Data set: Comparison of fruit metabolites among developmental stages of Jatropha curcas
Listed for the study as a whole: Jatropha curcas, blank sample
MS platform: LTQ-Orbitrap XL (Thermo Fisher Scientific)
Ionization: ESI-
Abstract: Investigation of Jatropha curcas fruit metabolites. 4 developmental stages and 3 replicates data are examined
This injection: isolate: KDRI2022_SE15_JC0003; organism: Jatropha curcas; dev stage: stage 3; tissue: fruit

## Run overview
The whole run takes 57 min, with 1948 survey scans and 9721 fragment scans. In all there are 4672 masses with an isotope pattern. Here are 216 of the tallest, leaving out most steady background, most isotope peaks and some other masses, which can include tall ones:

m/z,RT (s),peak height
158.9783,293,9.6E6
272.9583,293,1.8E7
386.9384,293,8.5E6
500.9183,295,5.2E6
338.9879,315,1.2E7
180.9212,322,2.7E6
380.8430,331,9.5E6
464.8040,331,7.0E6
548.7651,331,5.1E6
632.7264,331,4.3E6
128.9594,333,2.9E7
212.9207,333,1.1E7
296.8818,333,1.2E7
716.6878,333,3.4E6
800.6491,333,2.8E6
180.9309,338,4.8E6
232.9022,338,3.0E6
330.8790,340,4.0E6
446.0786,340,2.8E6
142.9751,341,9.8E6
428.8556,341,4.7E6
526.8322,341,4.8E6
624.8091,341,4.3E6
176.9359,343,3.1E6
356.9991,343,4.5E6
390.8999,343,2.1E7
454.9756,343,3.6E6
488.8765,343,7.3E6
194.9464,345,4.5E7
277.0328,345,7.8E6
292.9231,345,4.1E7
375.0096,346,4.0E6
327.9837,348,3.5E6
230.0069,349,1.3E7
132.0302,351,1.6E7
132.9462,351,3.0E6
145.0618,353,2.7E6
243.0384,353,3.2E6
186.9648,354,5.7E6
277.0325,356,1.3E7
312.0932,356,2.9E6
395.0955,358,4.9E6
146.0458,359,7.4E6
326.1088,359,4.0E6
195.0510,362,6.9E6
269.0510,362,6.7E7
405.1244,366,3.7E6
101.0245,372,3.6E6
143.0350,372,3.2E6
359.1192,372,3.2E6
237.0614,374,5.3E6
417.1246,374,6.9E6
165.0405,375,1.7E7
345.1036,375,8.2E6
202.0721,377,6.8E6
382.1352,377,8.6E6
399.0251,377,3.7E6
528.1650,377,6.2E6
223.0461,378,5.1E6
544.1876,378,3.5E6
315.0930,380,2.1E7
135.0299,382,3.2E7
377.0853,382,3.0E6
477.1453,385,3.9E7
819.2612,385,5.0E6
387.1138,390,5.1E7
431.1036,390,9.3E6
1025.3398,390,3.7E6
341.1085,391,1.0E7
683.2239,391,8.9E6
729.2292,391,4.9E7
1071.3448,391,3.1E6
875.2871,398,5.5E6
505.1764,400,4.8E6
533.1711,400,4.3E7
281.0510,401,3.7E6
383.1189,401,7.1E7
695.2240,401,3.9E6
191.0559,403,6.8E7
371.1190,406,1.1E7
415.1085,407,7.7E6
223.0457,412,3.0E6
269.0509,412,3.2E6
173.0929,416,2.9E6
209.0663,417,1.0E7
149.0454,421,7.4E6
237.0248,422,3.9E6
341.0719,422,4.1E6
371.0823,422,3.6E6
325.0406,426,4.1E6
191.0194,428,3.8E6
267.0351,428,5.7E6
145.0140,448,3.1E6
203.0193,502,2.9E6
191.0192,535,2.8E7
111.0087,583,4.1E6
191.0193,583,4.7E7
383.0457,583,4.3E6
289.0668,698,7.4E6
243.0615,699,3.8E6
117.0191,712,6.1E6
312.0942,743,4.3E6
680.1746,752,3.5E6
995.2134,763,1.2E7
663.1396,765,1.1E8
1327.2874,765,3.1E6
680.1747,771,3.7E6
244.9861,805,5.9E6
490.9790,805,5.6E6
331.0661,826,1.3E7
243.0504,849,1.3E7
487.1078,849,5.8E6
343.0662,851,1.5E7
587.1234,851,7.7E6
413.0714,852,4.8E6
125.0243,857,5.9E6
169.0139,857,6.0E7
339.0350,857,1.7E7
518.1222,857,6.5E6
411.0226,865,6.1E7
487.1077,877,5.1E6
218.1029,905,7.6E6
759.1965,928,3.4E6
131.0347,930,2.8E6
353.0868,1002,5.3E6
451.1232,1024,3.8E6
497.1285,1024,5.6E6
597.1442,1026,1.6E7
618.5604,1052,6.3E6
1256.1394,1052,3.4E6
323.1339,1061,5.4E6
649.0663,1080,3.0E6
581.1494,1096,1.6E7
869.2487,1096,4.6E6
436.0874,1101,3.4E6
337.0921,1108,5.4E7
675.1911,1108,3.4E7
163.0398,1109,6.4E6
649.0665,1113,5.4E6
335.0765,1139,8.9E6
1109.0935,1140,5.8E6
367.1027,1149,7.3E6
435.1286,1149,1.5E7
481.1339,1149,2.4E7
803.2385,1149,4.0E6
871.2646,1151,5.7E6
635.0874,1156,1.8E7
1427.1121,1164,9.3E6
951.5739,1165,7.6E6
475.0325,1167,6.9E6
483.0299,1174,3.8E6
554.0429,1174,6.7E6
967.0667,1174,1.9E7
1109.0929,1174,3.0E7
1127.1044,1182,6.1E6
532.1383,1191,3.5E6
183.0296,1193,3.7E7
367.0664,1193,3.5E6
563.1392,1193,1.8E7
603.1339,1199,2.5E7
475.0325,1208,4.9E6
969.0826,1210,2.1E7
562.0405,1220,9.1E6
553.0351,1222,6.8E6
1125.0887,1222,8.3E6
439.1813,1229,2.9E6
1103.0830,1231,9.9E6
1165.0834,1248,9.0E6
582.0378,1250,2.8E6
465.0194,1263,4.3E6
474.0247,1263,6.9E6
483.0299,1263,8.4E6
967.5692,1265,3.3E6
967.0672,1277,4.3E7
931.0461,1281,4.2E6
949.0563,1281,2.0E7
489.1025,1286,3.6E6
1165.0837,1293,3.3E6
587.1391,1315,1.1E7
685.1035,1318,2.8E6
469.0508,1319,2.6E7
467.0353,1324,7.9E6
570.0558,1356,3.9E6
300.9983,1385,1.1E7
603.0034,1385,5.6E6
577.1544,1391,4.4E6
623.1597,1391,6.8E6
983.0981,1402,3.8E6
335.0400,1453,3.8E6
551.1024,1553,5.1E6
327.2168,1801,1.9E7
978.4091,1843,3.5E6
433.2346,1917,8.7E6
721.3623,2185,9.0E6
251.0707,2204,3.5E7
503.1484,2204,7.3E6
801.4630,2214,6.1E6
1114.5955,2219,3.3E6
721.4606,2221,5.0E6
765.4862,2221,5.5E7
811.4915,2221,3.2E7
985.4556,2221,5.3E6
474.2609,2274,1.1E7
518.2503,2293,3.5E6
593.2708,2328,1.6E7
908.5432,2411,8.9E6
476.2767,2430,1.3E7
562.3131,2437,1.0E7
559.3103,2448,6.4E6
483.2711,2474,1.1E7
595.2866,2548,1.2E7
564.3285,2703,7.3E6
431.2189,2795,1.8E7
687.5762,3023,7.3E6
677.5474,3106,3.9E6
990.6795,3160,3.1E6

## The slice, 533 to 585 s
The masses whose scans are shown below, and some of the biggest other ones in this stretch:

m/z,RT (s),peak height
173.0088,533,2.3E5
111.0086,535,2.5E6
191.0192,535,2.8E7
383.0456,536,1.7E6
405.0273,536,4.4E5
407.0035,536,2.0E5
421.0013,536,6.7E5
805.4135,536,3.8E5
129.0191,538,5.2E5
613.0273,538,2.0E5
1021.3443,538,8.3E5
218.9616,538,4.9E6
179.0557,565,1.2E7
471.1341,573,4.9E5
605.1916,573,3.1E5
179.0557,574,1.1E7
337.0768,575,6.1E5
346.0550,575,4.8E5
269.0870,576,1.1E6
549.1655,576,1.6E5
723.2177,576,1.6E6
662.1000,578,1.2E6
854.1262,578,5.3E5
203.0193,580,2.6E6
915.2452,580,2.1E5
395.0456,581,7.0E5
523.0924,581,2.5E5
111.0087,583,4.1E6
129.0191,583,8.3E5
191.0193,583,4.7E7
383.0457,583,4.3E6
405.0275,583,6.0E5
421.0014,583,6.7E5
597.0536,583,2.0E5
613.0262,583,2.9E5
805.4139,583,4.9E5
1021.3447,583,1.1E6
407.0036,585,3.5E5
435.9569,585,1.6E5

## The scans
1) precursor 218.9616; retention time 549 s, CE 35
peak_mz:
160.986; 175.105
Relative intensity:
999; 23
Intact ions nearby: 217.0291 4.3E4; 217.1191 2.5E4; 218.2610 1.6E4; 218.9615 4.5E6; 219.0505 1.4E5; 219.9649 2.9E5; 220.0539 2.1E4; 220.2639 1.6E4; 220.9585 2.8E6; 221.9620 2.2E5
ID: Best ion formula, uncertain: C8H5Cl2O3-. A better scan would help confirm this. Some main peaks are unassigned, so the spectrum may be mixed.

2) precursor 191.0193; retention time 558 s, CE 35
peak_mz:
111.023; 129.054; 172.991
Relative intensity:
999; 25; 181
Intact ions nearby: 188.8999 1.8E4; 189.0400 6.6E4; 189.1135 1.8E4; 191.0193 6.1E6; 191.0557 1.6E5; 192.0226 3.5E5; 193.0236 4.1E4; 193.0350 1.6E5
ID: Best ion formula, uncertain: C6H7O7-. A better scan would help confirm this. Some main peaks are unassigned, so the spectrum may be mixed.

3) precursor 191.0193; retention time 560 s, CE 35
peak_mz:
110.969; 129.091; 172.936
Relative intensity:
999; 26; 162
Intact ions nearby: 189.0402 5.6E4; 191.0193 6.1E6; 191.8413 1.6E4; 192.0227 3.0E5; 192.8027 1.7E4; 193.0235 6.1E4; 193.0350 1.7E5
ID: Best ion formula, uncertain: C6H7O7-. A better scan would help confirm this. Some main peaks are unassigned, so the spectrum may be mixed.

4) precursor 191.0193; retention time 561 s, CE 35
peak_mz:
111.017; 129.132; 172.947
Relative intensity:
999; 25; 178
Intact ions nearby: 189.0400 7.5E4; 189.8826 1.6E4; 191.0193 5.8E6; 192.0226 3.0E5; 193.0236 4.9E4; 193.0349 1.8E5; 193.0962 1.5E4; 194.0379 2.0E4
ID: Likely inorganic or metal-containing ion. A better scan would help confirm this.

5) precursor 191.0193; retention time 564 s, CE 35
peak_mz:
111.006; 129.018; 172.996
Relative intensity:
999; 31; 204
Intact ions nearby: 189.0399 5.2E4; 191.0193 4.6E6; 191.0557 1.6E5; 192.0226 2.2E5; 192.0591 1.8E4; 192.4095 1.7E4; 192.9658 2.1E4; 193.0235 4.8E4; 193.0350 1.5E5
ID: Best ion formula, uncertain: C6H7O7-. Some main peaks are unassigned, so the spectrum may be mixed.

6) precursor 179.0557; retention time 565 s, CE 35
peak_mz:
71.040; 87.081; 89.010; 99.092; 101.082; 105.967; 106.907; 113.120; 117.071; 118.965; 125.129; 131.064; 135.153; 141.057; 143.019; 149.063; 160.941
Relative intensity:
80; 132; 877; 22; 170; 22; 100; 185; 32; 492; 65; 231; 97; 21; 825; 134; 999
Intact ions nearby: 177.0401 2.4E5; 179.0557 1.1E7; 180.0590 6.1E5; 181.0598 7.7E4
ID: Best ion formula, uncertain: C6H11O6-. This ion alone may not settle the call. Some main peaks are unassigned, so the spectrum may be mixed.

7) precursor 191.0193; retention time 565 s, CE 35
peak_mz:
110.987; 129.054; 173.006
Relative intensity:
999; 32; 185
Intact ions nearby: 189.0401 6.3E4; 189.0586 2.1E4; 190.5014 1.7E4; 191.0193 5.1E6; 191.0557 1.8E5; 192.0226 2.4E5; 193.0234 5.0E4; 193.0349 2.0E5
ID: Ion formula C6H7O7-; adduct and structure open. A better scan would help confirm this. Some main peaks are unassigned, so the spectrum may be mixed.

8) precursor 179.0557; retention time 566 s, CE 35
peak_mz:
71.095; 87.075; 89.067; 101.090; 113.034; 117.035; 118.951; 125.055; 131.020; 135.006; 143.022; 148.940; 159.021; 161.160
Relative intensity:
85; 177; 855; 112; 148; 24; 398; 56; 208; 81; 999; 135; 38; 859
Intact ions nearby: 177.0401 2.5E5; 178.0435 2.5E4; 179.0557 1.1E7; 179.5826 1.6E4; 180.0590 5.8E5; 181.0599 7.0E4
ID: Best ion formula, uncertain: C6H11O6-. This ion alone may not settle the call. Some main peaks are unassigned, so the spectrum may be mixed.

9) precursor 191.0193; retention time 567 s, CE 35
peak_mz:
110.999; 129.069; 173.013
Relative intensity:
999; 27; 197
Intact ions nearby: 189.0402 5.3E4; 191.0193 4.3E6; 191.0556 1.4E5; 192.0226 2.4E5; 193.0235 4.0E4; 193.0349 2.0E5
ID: Ion formula C6H7O7-; adduct and structure open. A better scan would help confirm this. Some main peaks are unassigned, so the spectrum may be mixed.

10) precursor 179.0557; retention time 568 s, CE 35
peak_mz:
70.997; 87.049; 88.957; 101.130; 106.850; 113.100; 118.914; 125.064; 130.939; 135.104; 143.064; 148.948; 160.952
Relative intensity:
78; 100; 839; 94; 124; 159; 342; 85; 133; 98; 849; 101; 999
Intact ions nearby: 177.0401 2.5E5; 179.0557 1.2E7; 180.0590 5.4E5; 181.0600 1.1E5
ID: Best ion formula, uncertain: C6H11O6-. This ion alone may not settle the call. Some main peaks are unassigned, so the spectrum may be mixed.

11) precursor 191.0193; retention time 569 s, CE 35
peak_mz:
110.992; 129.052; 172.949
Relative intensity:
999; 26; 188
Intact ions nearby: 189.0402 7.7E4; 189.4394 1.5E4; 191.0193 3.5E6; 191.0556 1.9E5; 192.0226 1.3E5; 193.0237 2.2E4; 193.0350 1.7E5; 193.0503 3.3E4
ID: Likely formula C6H8O7 ([M-H]-, ion C6H7O7-). A better scan would help confirm this.
Possible structures for C6H8O7 [M-H]- (probability): Citric acid, O=C(O)CC(O)(CC(=O)O)C(=O)O 0.29 | Isocitric acid, O=C(O)CC(C(=O)O)C(O)C(=O)O 0.03 | 2-(dioxiran-3-ylmethyl)-2-hydroxybutanedioic acid, O=C(O)CC(O)(CC1OO1)C(=O)O 0.03 | something else 0.65

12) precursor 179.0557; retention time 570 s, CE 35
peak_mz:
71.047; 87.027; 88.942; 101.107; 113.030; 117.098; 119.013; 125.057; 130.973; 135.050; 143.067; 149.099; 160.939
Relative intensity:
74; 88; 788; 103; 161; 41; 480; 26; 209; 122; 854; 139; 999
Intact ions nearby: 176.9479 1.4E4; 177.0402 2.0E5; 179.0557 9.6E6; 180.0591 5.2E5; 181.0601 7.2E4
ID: Best ion formula, uncertain: C6H11O6-. This ion alone may not settle the call. Some main peaks are unassigned, so the spectrum may be mixed.

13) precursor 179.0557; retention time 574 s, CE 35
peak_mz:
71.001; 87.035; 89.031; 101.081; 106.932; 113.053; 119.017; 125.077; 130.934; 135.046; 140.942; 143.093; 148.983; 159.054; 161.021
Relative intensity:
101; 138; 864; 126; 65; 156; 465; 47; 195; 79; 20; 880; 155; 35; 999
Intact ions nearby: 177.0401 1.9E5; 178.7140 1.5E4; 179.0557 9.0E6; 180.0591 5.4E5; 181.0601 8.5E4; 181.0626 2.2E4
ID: Best ion formula, uncertain: C6H11O6-. This ion alone may not settle the call. Some main peaks are unassigned, so the spectrum may be mixed.

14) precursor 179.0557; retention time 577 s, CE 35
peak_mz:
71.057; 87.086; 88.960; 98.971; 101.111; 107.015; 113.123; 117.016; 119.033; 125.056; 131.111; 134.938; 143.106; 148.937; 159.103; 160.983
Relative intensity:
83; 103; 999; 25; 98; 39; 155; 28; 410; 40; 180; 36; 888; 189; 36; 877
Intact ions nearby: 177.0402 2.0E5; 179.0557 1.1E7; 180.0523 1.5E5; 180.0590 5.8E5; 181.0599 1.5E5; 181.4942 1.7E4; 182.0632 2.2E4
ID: Best ion formula, uncertain: C6H11O6-. This ion alone may not settle the call. Some main peaks are unassigned, so the spectrum may be mixed.

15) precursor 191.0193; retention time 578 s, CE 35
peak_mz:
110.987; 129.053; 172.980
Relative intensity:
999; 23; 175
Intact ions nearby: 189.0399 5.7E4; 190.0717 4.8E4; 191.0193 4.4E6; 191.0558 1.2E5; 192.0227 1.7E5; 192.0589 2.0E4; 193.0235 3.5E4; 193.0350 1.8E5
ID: Ion formula C6H7O7-; adduct and structure open. A better scan would help confirm this. Some main peaks are unassigned, so the spectrum may be mixed.

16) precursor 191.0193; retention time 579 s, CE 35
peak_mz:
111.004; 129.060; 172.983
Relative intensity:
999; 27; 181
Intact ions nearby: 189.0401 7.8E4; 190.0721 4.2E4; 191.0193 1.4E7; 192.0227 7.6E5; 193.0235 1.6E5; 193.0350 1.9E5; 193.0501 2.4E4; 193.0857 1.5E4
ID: Best ion formula, uncertain: C6H7O7-. Some main peaks are unassigned, so the spectrum may be mixed.

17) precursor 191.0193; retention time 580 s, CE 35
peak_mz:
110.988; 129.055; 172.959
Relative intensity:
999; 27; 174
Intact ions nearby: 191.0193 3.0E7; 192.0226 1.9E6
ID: Ion formula C6H7O7-; adduct and structure open. A better scan would help confirm this. Some main peaks are unassigned, so the spectrum may be mixed.

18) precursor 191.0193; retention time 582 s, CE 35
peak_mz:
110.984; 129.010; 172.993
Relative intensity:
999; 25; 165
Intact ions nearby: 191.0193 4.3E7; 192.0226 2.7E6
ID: Likely inorganic or metal-containing ion.

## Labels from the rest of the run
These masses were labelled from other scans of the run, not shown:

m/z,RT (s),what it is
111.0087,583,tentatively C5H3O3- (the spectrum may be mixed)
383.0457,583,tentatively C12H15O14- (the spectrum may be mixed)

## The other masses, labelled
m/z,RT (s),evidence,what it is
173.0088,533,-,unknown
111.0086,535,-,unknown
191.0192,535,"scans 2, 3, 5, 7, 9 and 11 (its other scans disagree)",probably C6H8O7 [M-H]-
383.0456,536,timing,probably [2M-H]- of the molecule that gives 191.0192 (C6H8O7)
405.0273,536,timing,probably [2M+Na-2H]- of the molecule that gives 191.0192 (C6H8O7)
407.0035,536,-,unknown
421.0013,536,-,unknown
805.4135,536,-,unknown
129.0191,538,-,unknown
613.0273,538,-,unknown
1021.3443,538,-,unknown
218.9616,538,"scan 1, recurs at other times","tentatively C8H5Cl2O3- (the spectrum may be mixed) (perhaps background, or a peak's tail)"
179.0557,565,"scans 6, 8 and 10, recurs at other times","tentatively C6H11O6- (the spectrum may be mixed) (perhaps background, or a peak's tail)"
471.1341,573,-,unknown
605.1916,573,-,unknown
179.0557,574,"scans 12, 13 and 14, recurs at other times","tentatively C6H11O6- (the spectrum may be mixed) (perhaps background, or a peak's tail)"
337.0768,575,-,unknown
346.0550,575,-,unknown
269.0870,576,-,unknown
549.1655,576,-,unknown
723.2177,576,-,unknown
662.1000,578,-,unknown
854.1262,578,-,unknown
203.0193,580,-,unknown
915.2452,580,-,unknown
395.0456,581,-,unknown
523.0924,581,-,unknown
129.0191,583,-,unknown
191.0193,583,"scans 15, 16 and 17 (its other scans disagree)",probably C6H7O7- (the spectrum may be mixed)
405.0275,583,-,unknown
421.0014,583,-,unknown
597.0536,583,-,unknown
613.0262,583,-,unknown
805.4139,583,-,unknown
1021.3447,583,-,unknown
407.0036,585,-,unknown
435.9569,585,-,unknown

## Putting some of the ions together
- At 535 s, 3 masses probably come from one molecule, C6H8O7: 191.0192 [M-H]-, 383.0456 [2M-H]- and 405.0273 [2M+Na-2H]-.